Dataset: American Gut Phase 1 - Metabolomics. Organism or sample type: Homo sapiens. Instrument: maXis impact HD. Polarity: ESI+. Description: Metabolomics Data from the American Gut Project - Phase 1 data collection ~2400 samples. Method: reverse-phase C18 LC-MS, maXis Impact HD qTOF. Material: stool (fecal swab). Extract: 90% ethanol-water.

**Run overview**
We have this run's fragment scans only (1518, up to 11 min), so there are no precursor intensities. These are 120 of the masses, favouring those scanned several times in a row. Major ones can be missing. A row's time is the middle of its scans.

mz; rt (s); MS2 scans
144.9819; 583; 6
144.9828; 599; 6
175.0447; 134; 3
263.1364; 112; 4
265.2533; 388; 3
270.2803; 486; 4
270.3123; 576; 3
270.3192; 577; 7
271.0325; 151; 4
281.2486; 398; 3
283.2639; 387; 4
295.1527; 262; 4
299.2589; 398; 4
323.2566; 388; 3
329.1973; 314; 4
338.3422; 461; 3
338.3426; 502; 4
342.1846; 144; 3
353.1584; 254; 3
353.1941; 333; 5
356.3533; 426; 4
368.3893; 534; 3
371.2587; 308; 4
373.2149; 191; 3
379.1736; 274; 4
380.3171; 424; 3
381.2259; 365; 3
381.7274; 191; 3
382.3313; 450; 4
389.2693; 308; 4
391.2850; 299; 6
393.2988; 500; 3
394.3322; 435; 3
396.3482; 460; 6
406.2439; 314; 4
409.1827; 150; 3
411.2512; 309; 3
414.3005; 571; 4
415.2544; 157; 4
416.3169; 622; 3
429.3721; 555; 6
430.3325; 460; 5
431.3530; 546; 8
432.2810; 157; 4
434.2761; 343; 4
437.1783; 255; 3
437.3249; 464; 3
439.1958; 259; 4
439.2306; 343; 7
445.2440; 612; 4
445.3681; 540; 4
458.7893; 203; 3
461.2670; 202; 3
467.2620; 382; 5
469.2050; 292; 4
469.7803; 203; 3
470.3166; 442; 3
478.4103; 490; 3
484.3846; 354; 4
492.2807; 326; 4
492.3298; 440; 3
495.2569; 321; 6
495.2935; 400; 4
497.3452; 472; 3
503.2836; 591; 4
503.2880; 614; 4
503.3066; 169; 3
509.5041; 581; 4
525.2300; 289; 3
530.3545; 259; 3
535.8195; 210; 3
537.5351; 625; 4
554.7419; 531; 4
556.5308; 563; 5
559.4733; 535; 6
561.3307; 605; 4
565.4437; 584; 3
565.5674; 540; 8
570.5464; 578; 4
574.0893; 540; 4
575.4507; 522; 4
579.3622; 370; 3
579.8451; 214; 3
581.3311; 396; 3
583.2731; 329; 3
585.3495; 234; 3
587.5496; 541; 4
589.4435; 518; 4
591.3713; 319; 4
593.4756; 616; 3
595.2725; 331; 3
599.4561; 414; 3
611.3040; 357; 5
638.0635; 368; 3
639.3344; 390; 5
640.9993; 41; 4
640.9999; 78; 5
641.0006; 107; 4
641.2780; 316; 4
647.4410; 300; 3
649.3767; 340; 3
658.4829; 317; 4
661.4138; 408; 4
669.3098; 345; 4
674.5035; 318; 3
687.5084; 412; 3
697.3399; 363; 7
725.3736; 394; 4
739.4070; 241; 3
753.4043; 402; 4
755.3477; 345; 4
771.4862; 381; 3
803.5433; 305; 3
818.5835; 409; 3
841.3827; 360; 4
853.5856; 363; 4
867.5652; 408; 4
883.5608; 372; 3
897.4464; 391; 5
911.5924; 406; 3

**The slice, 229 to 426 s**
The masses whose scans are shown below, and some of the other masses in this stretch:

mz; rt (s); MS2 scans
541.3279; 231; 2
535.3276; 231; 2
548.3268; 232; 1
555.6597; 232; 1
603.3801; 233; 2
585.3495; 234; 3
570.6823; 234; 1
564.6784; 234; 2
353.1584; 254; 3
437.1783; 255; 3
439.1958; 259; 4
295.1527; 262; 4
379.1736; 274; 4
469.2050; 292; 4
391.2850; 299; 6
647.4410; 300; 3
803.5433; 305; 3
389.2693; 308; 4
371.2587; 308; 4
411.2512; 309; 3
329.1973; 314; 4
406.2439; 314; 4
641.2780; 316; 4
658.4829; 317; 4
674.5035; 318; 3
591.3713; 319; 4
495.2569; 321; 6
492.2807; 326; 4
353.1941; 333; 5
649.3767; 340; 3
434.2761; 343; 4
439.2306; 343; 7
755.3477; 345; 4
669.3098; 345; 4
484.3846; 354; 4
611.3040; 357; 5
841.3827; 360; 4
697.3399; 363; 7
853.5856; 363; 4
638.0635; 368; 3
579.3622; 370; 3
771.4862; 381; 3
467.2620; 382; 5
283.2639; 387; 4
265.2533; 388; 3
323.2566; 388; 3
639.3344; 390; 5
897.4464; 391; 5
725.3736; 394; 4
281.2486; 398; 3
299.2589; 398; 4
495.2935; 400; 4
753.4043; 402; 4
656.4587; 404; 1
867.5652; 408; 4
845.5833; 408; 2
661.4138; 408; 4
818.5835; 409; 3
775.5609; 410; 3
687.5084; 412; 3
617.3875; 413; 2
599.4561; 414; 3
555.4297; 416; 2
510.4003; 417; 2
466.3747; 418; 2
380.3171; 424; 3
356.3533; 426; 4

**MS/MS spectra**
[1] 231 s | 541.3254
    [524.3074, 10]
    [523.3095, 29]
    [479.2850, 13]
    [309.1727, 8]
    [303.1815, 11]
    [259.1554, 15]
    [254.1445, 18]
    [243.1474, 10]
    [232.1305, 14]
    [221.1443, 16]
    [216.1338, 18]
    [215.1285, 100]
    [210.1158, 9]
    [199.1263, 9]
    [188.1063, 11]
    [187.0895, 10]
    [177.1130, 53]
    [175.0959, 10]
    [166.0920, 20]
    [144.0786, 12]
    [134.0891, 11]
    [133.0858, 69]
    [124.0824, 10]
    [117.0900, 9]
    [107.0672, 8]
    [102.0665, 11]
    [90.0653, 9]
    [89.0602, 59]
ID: Best ion formula, uncertain: C25H49O12+. A better scan would help confirm this. Estimated probability 0.62.
Assigned peaks:
  89.0602 = C4H9O2+
  175.0959 = C8H15O4+
  177.1130 = C8H17O4+
  215.1285 = C11H19O4+
  259.1554 = C13H23O5+
  303.1815 = C15H27O6+
  479.2850 = C23H43O10+ (loss of C2H6O2)
  523.3095 = C25H47O11+ (loss of H2O)
Candidates for C25H48O12 [M+H]+, with the chance of each:
  O=C(O)CCCCCCCC(=O)OCCOCCOCCOCCOCCOCCOCCOCCO (in silico), p=0.10
  other, p=0.90

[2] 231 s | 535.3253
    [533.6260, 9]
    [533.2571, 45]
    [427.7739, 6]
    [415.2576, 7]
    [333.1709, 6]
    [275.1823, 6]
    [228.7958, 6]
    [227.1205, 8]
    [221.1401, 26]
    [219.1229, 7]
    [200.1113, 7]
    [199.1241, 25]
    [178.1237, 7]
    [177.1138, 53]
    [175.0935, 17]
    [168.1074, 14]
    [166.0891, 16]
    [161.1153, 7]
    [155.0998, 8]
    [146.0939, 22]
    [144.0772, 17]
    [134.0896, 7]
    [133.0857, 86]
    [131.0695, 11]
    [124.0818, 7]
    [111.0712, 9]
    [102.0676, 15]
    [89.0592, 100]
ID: Best ion formula, uncertain: C30H47O8+. A better scan would help confirm this. Estimated probability 0.76.
Assigned peaks:
  131.0695 = C6H11O3+
  219.1229 = C10H19O5+
  333.1709 = C19H25O5+

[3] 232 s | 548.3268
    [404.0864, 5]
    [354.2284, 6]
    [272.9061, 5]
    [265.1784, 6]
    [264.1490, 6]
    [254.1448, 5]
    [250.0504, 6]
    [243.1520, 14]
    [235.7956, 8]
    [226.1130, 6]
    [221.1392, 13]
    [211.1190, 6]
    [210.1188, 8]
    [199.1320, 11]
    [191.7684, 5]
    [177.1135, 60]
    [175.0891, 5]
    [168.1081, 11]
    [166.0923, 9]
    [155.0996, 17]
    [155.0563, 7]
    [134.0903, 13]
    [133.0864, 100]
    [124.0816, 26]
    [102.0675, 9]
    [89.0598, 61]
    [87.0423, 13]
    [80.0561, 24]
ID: Fragments with one fitting formula: 89.0598 C4H9O2+. Often a marker: 89.0598 (polyethylene glycol unit); isomers are possible.

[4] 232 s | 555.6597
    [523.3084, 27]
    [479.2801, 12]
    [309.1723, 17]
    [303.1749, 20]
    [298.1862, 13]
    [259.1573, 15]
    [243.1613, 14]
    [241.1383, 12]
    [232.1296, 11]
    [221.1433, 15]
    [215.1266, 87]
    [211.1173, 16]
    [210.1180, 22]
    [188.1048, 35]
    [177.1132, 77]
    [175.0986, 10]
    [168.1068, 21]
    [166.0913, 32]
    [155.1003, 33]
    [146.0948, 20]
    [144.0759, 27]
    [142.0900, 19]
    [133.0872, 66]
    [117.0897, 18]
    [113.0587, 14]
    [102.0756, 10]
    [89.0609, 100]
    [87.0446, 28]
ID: Fragments with one fitting formula: 144.0759 C5H10N3O2+, 87.0446 C4H7O2+.

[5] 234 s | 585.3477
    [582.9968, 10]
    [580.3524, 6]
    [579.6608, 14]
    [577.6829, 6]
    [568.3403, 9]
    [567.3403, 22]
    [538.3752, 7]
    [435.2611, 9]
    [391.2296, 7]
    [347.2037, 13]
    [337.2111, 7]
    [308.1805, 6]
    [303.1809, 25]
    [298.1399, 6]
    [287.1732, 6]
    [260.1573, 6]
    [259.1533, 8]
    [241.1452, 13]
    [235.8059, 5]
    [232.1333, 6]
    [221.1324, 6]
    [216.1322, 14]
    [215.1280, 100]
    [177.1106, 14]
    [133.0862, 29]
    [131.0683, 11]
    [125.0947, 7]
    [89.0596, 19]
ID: Best ion formula, uncertain: C27H53O13+. A better scan would help confirm this. Estimated probability 0.73.
Assigned peaks:
  89.0596 = C4H9O2+
  215.1280 = C11H19O4+
  221.1324 = C17H17+
  259.1533 = C13H23O5+
  303.1809 = C15H27O6+
  435.2611 = C21H39O9+ (loss of C6H14O4)
  567.3403 = C27H51O12+ (loss of H2O)
Candidates for C27H52O13 [M+H]+, with the chance of each:
  C#CCOCCOCCOCCOCCOCCOCCOCCOCCOCCOCCOCCOCCO, p=0.24
  other, p=0.76

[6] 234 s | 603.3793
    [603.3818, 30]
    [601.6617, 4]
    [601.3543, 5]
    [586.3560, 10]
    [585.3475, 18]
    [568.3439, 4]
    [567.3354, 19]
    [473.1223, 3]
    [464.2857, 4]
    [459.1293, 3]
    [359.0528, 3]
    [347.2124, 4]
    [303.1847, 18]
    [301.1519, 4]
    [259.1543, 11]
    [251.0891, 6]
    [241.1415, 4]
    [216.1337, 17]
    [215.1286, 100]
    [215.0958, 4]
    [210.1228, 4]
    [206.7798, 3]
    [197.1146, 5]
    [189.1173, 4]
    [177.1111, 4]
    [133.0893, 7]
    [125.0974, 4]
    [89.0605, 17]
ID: Precursor loses NH3 to 586.3560. Fragments with one fitting formula: 89.0605 C4H9O2+. Often a marker: 89.0605 (polyethylene glycol unit); isomers are possible.

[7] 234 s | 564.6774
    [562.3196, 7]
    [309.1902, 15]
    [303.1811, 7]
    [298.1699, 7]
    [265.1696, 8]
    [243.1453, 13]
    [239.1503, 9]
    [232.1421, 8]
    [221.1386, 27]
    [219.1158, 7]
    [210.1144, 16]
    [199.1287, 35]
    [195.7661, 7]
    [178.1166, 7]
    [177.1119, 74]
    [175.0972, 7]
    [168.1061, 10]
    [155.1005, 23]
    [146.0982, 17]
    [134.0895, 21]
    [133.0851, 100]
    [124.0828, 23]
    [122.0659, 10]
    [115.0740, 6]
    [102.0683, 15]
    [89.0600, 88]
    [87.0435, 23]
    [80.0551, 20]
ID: Fragments with one fitting formula: 89.0600 C4H9O2+, 87.0435 C4H7O2+. Often a marker: 89.0600 (polyethylene glycol unit); isomers are possible.

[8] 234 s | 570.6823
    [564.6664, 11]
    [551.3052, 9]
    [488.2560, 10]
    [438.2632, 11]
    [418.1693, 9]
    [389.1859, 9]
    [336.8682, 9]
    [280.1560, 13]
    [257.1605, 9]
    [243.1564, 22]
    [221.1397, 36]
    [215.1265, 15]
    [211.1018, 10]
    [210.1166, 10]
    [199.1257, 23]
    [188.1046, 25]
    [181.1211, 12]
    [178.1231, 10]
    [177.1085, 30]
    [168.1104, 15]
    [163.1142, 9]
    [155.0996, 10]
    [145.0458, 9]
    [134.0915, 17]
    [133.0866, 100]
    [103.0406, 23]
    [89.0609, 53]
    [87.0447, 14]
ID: Fragments with one fitting formula: 87.0447 C4H7O2+.

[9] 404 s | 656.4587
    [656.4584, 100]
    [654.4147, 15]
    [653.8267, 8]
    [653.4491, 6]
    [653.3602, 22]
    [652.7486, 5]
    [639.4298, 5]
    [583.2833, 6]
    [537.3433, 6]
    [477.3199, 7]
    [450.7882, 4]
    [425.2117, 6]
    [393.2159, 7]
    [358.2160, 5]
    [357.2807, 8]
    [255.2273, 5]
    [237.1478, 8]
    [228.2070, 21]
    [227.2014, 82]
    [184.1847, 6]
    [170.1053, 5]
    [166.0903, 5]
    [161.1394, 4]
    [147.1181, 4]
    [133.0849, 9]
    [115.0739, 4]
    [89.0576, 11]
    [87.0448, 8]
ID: Likely CCCCCCCCCCCC(=O)OCCOCCOCCOCCOCCOCCOCCOCCOCCOC(C)=O or a close isomer (C32H62O12, [M+NH4]+). A better scan would help confirm this. Estimated probability 0.75.
Assigned peaks:
  87.0448 = C4H7O2+
  227.2014 = C14H27O2+
  237.1478 = C14H21O3+
  357.2807 = C24H37O2+
  358.2160 = C25H28NO+
  639.4298 = C32H63O12+ (loss of NH3)
  656.4584 = C32H66NO12+ (precursor)

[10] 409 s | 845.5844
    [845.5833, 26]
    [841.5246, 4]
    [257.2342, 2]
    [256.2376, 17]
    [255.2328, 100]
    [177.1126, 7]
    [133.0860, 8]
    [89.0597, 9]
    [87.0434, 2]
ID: Tentatively CCCCCCCCCCCCCC(=O)OCCOCCOCCOCCOCCOCCOCCOCCOCCOCCOCCOCCOCCOCCO or a related isomer (C42H84O16, [M+H]+). Estimated probability 0.62.
Assigned peaks:
  89.0597 = C4H9O2+
  177.1126 = C8H17O4+
  255.2328 = C16H31O2+
  845.5833 = C42H85O16+ (precursor)

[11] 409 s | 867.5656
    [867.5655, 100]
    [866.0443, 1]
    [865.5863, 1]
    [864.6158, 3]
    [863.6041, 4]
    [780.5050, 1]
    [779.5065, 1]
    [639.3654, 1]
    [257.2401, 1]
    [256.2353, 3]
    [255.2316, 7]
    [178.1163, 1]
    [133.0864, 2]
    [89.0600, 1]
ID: Appears at about the same time as scan 10, and together they fit one molecule, C42H84O16, as [M+H]+ there and [M+Na]+ here. The ion is then C42H84NaO16+.

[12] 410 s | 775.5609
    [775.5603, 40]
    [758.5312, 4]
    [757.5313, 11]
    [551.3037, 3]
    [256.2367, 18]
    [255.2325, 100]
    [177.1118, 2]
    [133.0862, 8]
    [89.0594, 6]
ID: Best ion formula, uncertain: C39H81O14+. The selected precursor is its M+2 isotope peak. Estimated probability 0.67.

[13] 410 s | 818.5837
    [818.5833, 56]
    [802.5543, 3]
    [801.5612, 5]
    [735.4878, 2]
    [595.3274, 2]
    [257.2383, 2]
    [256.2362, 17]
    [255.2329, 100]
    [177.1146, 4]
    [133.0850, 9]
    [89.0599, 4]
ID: Likely CCCCCCCCCCCCCC(=O)OCCOCCOCCOCCOCCOCCOCCOCCOCCOCCOCCOCCOCCO or a close isomer (C40H80O15, [M+NH4]+). Estimated probability 0.78.
Assigned peaks:
  255.2329 = C16H31O2+
  801.5612 = C40H81O15+ (loss of NH3)
  818.5833 = C40H84NO15+ (precursor)

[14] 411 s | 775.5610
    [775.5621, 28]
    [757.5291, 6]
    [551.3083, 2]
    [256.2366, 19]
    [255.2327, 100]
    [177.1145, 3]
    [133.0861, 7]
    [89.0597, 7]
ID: Best ion formula, uncertain: C39H81O14+. The selected precursor is its M+2 isotope peak. Estimated probability 0.64.

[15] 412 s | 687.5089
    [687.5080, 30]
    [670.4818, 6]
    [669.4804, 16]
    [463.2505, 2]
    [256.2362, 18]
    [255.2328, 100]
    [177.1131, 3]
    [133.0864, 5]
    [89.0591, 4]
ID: Best ion formula, uncertain: C35H73O12+. The selected precursor is its M+2 isotope peak. Estimated probability 0.65.

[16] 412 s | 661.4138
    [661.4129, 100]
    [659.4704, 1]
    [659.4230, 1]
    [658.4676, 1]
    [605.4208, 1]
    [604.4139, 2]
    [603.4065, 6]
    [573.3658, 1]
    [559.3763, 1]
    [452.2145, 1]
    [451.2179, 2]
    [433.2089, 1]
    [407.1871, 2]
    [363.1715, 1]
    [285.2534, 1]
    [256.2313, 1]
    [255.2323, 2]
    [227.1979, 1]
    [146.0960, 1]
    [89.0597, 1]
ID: Comes out with scan 9, and together they fit one molecule, C32H62O12, as [M+NH4]+ there and [M+Na]+ here. So this ion is probably C32H62NaO12+.
Assigned peaks:
  89.0597 = C4H9O2+
  255.2323 = C16H31O2+
  407.1871 = C16H32NaO10+
  573.3658 = C30H53O10+
  603.4065 = C30H60NaO10+ (loss of C2H2O2)
  605.4208 = C30H62NaO10+ (loss of C2O2)
  661.4129 = C32H62NaO12+ (precursor)
Candidates for C32H62O12 [M+Na]+, with the chance of each:
  CCCCCCCCCCCCCC(=O)OCCOCCOCCOCCOCCOCCOCCOCCOCC(=O)O (in silico), p=0.17
  other, p=0.83

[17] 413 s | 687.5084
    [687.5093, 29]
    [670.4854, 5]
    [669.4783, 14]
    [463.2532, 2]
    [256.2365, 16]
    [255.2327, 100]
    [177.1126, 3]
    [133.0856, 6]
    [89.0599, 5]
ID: Likely formula C35H72O12 ([M+H]+, ion C35H73O12+). The selected precursor is its M+2 isotope peak. Estimated probability 0.70.

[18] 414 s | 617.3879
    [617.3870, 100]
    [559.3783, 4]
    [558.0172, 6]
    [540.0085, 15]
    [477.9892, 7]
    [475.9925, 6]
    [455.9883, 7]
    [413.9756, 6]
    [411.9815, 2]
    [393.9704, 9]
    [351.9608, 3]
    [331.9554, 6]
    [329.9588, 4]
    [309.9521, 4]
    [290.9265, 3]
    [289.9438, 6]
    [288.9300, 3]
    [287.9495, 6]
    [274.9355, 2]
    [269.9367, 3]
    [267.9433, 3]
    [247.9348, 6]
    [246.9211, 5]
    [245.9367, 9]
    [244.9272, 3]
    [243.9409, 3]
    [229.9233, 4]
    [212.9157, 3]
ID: Best ion formula, uncertain: C30H58NaO11+. A better scan would help confirm this.

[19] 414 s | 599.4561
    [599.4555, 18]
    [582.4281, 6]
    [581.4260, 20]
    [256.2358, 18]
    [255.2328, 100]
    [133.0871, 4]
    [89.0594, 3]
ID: Best ion formula, uncertain: C31H65O10+. The selected precursor is its M+2 isotope peak. Estimated probability 0.59.

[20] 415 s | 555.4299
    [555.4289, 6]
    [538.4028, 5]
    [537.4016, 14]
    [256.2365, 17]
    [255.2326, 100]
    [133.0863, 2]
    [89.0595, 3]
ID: Likely formula C29H60O9 ([M+H]+, ion C29H61O9+). The selected precursor is its M+2 isotope peak. Estimated probability 0.71.

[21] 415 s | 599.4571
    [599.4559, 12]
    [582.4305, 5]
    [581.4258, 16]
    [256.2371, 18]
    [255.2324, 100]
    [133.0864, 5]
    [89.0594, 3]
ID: Best ion formula, uncertain: C40H59N2O2+. This spectrum alone may not be enough to confirm it. Estimated probability 0.62.
Assigned peaks:
  255.2324 = C16H31O2+
  581.4258 = C40H55NO2+•
  599.4559 = C40H59N2O2+ (precursor)

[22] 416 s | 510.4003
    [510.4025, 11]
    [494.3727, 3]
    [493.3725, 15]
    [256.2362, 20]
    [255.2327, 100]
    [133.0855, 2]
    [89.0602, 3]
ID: Tentatively CCCCCCCCCCCCCC(=O)OCCOCCOCCOCCOCCOCCO or a related isomer (C26H52O8, [M+NH4]+). Estimated probability 0.60. Likely class: Fatty Acyls.
Assigned peaks:
  255.2327 = C16H31O2+
  493.3725 = C26H53O8+ (loss of NH3)
  510.4025 = C26H56NO8+ (precursor)

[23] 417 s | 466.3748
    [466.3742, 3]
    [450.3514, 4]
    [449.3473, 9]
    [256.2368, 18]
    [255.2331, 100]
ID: Tentatively CCCCCCCCCCCCCC(=O)OCCOCCOCCOCCOCCO or a related isomer (C24H48O7, [M+NH4]+). Estimated probability 0.67.
Assigned peaks:
  255.2331 = C16H31O2+
  449.3473 = C24H49O7+ (loss of NH3)
  466.3742 = C24H52NO7+ (precursor)

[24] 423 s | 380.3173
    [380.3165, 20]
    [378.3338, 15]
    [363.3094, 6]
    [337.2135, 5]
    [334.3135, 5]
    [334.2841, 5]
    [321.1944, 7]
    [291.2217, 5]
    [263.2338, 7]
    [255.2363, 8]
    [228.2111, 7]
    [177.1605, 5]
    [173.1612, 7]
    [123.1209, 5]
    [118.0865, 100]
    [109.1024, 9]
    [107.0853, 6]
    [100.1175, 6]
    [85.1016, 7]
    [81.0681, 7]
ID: Tentatively the lipid FA 18:2 amide of valine (C23H41NO3, [M+H]+). Estimated probability 0.59.
Assigned peaks:
  85.1016 = C6H13+
  107.0853 = C8H11+
  118.0865 = C5H12NO2+
  380.3165 = C23H42NO3+ (precursor)

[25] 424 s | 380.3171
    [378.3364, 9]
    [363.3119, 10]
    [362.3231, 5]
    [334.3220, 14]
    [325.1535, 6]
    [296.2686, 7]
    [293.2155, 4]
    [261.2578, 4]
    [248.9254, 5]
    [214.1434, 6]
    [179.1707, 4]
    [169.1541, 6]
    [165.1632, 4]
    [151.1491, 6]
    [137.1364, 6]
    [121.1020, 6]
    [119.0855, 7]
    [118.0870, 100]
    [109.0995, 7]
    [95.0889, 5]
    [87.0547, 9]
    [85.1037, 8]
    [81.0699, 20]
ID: Tentatively the lipid FA 18:2 amide of valine (C23H41NO3, [M+H]+). Estimated probability 0.59.
Assigned peaks:
  81.0699 = C6H9+
  118.0870 = C5H12NO2+
  119.0855 = C9H11+
  121.1020 = C9H13+
  151.1491 = C11H19+
  165.1632 = C12H21+
  214.1434 = C11H20NO3+ (loss of C12H22)
  363.3119 = C23H41NO2+•

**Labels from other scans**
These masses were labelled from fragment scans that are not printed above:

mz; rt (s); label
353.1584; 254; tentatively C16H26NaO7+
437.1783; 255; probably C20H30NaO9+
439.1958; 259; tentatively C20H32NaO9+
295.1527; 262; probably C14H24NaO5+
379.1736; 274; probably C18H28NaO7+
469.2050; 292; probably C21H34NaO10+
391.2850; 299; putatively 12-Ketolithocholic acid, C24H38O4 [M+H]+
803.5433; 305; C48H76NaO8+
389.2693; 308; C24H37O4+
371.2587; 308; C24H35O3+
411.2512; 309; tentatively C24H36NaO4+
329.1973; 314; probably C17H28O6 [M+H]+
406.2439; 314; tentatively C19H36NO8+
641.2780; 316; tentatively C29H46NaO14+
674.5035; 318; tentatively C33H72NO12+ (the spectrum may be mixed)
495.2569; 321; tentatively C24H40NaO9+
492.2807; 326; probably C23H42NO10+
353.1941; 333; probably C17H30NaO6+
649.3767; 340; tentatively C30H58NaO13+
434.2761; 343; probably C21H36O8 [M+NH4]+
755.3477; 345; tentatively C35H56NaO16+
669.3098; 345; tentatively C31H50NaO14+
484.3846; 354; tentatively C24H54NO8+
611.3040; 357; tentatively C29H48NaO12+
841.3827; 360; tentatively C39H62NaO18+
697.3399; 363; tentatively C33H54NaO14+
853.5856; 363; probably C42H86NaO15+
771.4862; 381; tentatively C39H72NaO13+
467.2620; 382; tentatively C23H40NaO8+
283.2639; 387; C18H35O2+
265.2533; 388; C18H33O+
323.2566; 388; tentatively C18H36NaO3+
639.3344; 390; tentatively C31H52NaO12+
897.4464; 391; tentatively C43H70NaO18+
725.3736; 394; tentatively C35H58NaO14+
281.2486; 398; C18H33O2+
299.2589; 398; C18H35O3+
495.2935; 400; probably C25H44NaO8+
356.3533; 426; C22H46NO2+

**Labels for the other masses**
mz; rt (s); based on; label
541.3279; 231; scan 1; tentatively C25H49O12+
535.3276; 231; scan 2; tentatively C30H47O8+, in a PEG-type series, so probably a contaminant
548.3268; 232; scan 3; unassigned
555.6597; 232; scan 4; unassigned
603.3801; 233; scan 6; unassigned
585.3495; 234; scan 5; tentatively C27H53O13+
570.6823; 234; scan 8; unassigned
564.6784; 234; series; likely an ethoxylated polymer, one of a series with steps of C2H4O
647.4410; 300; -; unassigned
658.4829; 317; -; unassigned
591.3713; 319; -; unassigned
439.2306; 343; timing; probably [M+Na]+ of the molecule that gives 434.2761 (C21H36O8)
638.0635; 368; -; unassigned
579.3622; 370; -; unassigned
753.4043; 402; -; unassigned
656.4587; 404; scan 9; likely CCCCCCCCCCCC(=O)OCCOCCOCCOCCOCCOCCOCCOCCOCCOC(C)=O or an isomer, C32H62O12 [M+NH4]+, usually a lab contaminant
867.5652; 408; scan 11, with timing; probably [M+Na]+ of the molecule that gives 845.5833 (C42H84O16), usually a lab contaminant
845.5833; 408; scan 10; tentatively CCCCCCCCCCCCCC(=O)OCCOCCOCCOCCOCCOCCOCCOCCOCCOCCOCCOCCOCCOCCO or an isomer, C42H84O16 [M+H]+, usually a lab contaminant
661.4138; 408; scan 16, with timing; probably [M+Na]+ of the molecule that gives 656.4587 (C32H62O12), usually a lab contaminant
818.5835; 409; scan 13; likely CCCCCCCCCCCCCC(=O)OCCOCCOCCOCCOCCOCCOCCOCCOCCOCCOCCOCCOCCO or an isomer, C40H80O15 [M+NH4]+, usually a lab contaminant
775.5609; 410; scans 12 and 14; perhaps an isotope peak of C39H81O14+
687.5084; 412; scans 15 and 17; perhaps an isotope peak of C35H73O12+
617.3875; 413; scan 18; tentatively C30H58NaO11+, in a PEG-type series, so probably a contaminant
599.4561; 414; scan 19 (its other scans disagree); perhaps an isotope peak of C31H65O10+
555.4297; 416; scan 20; perhaps an isotope peak of C29H61O9+
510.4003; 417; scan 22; tentatively CCCCCCCCCCCCCC(=O)OCCOCCOCCOCCOCCOCCO or an isomer, C26H52O8 [M+NH4]+, usually a lab contaminant
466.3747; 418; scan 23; tentatively CCCCCCCCCCCCCC(=O)OCCOCCOCCOCCOCCO or an isomer, C24H48O7 [M+NH4]+, usually a lab contaminant
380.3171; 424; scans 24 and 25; tentatively FA 18:2 amide of valine, C23H41NO3 [M+H]+

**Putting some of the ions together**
- At 343 s, 2 masses probably come from one molecule, C21H36O8: 434.2761 [M+NH4]+ and 439.2306 [M+Na]+.
- At 404 s, 2 masses probably come from one molecule, likely CCCCCCCCCCCC(=O)OCCOCCOCCOCCOCCOCCOCCOCCOCCOC(C)=O or an isomer (C32H62O12), usually a lab contaminant: 656.4587 [M+NH4]+ and 661.4138 [M+Na]+.
- At 408 s, 2 masses probably come from one molecule, tentatively CCCCCCCCCCCCCC(=O)OCCOCCOCCOCCOCCOCCOCCOCCOCCOCCOCCOCCOCCOCCO or an isomer (C42H84O16), usually a lab contaminant: 845.5833 [M+H]+ and 867.5652 [M+Na]+.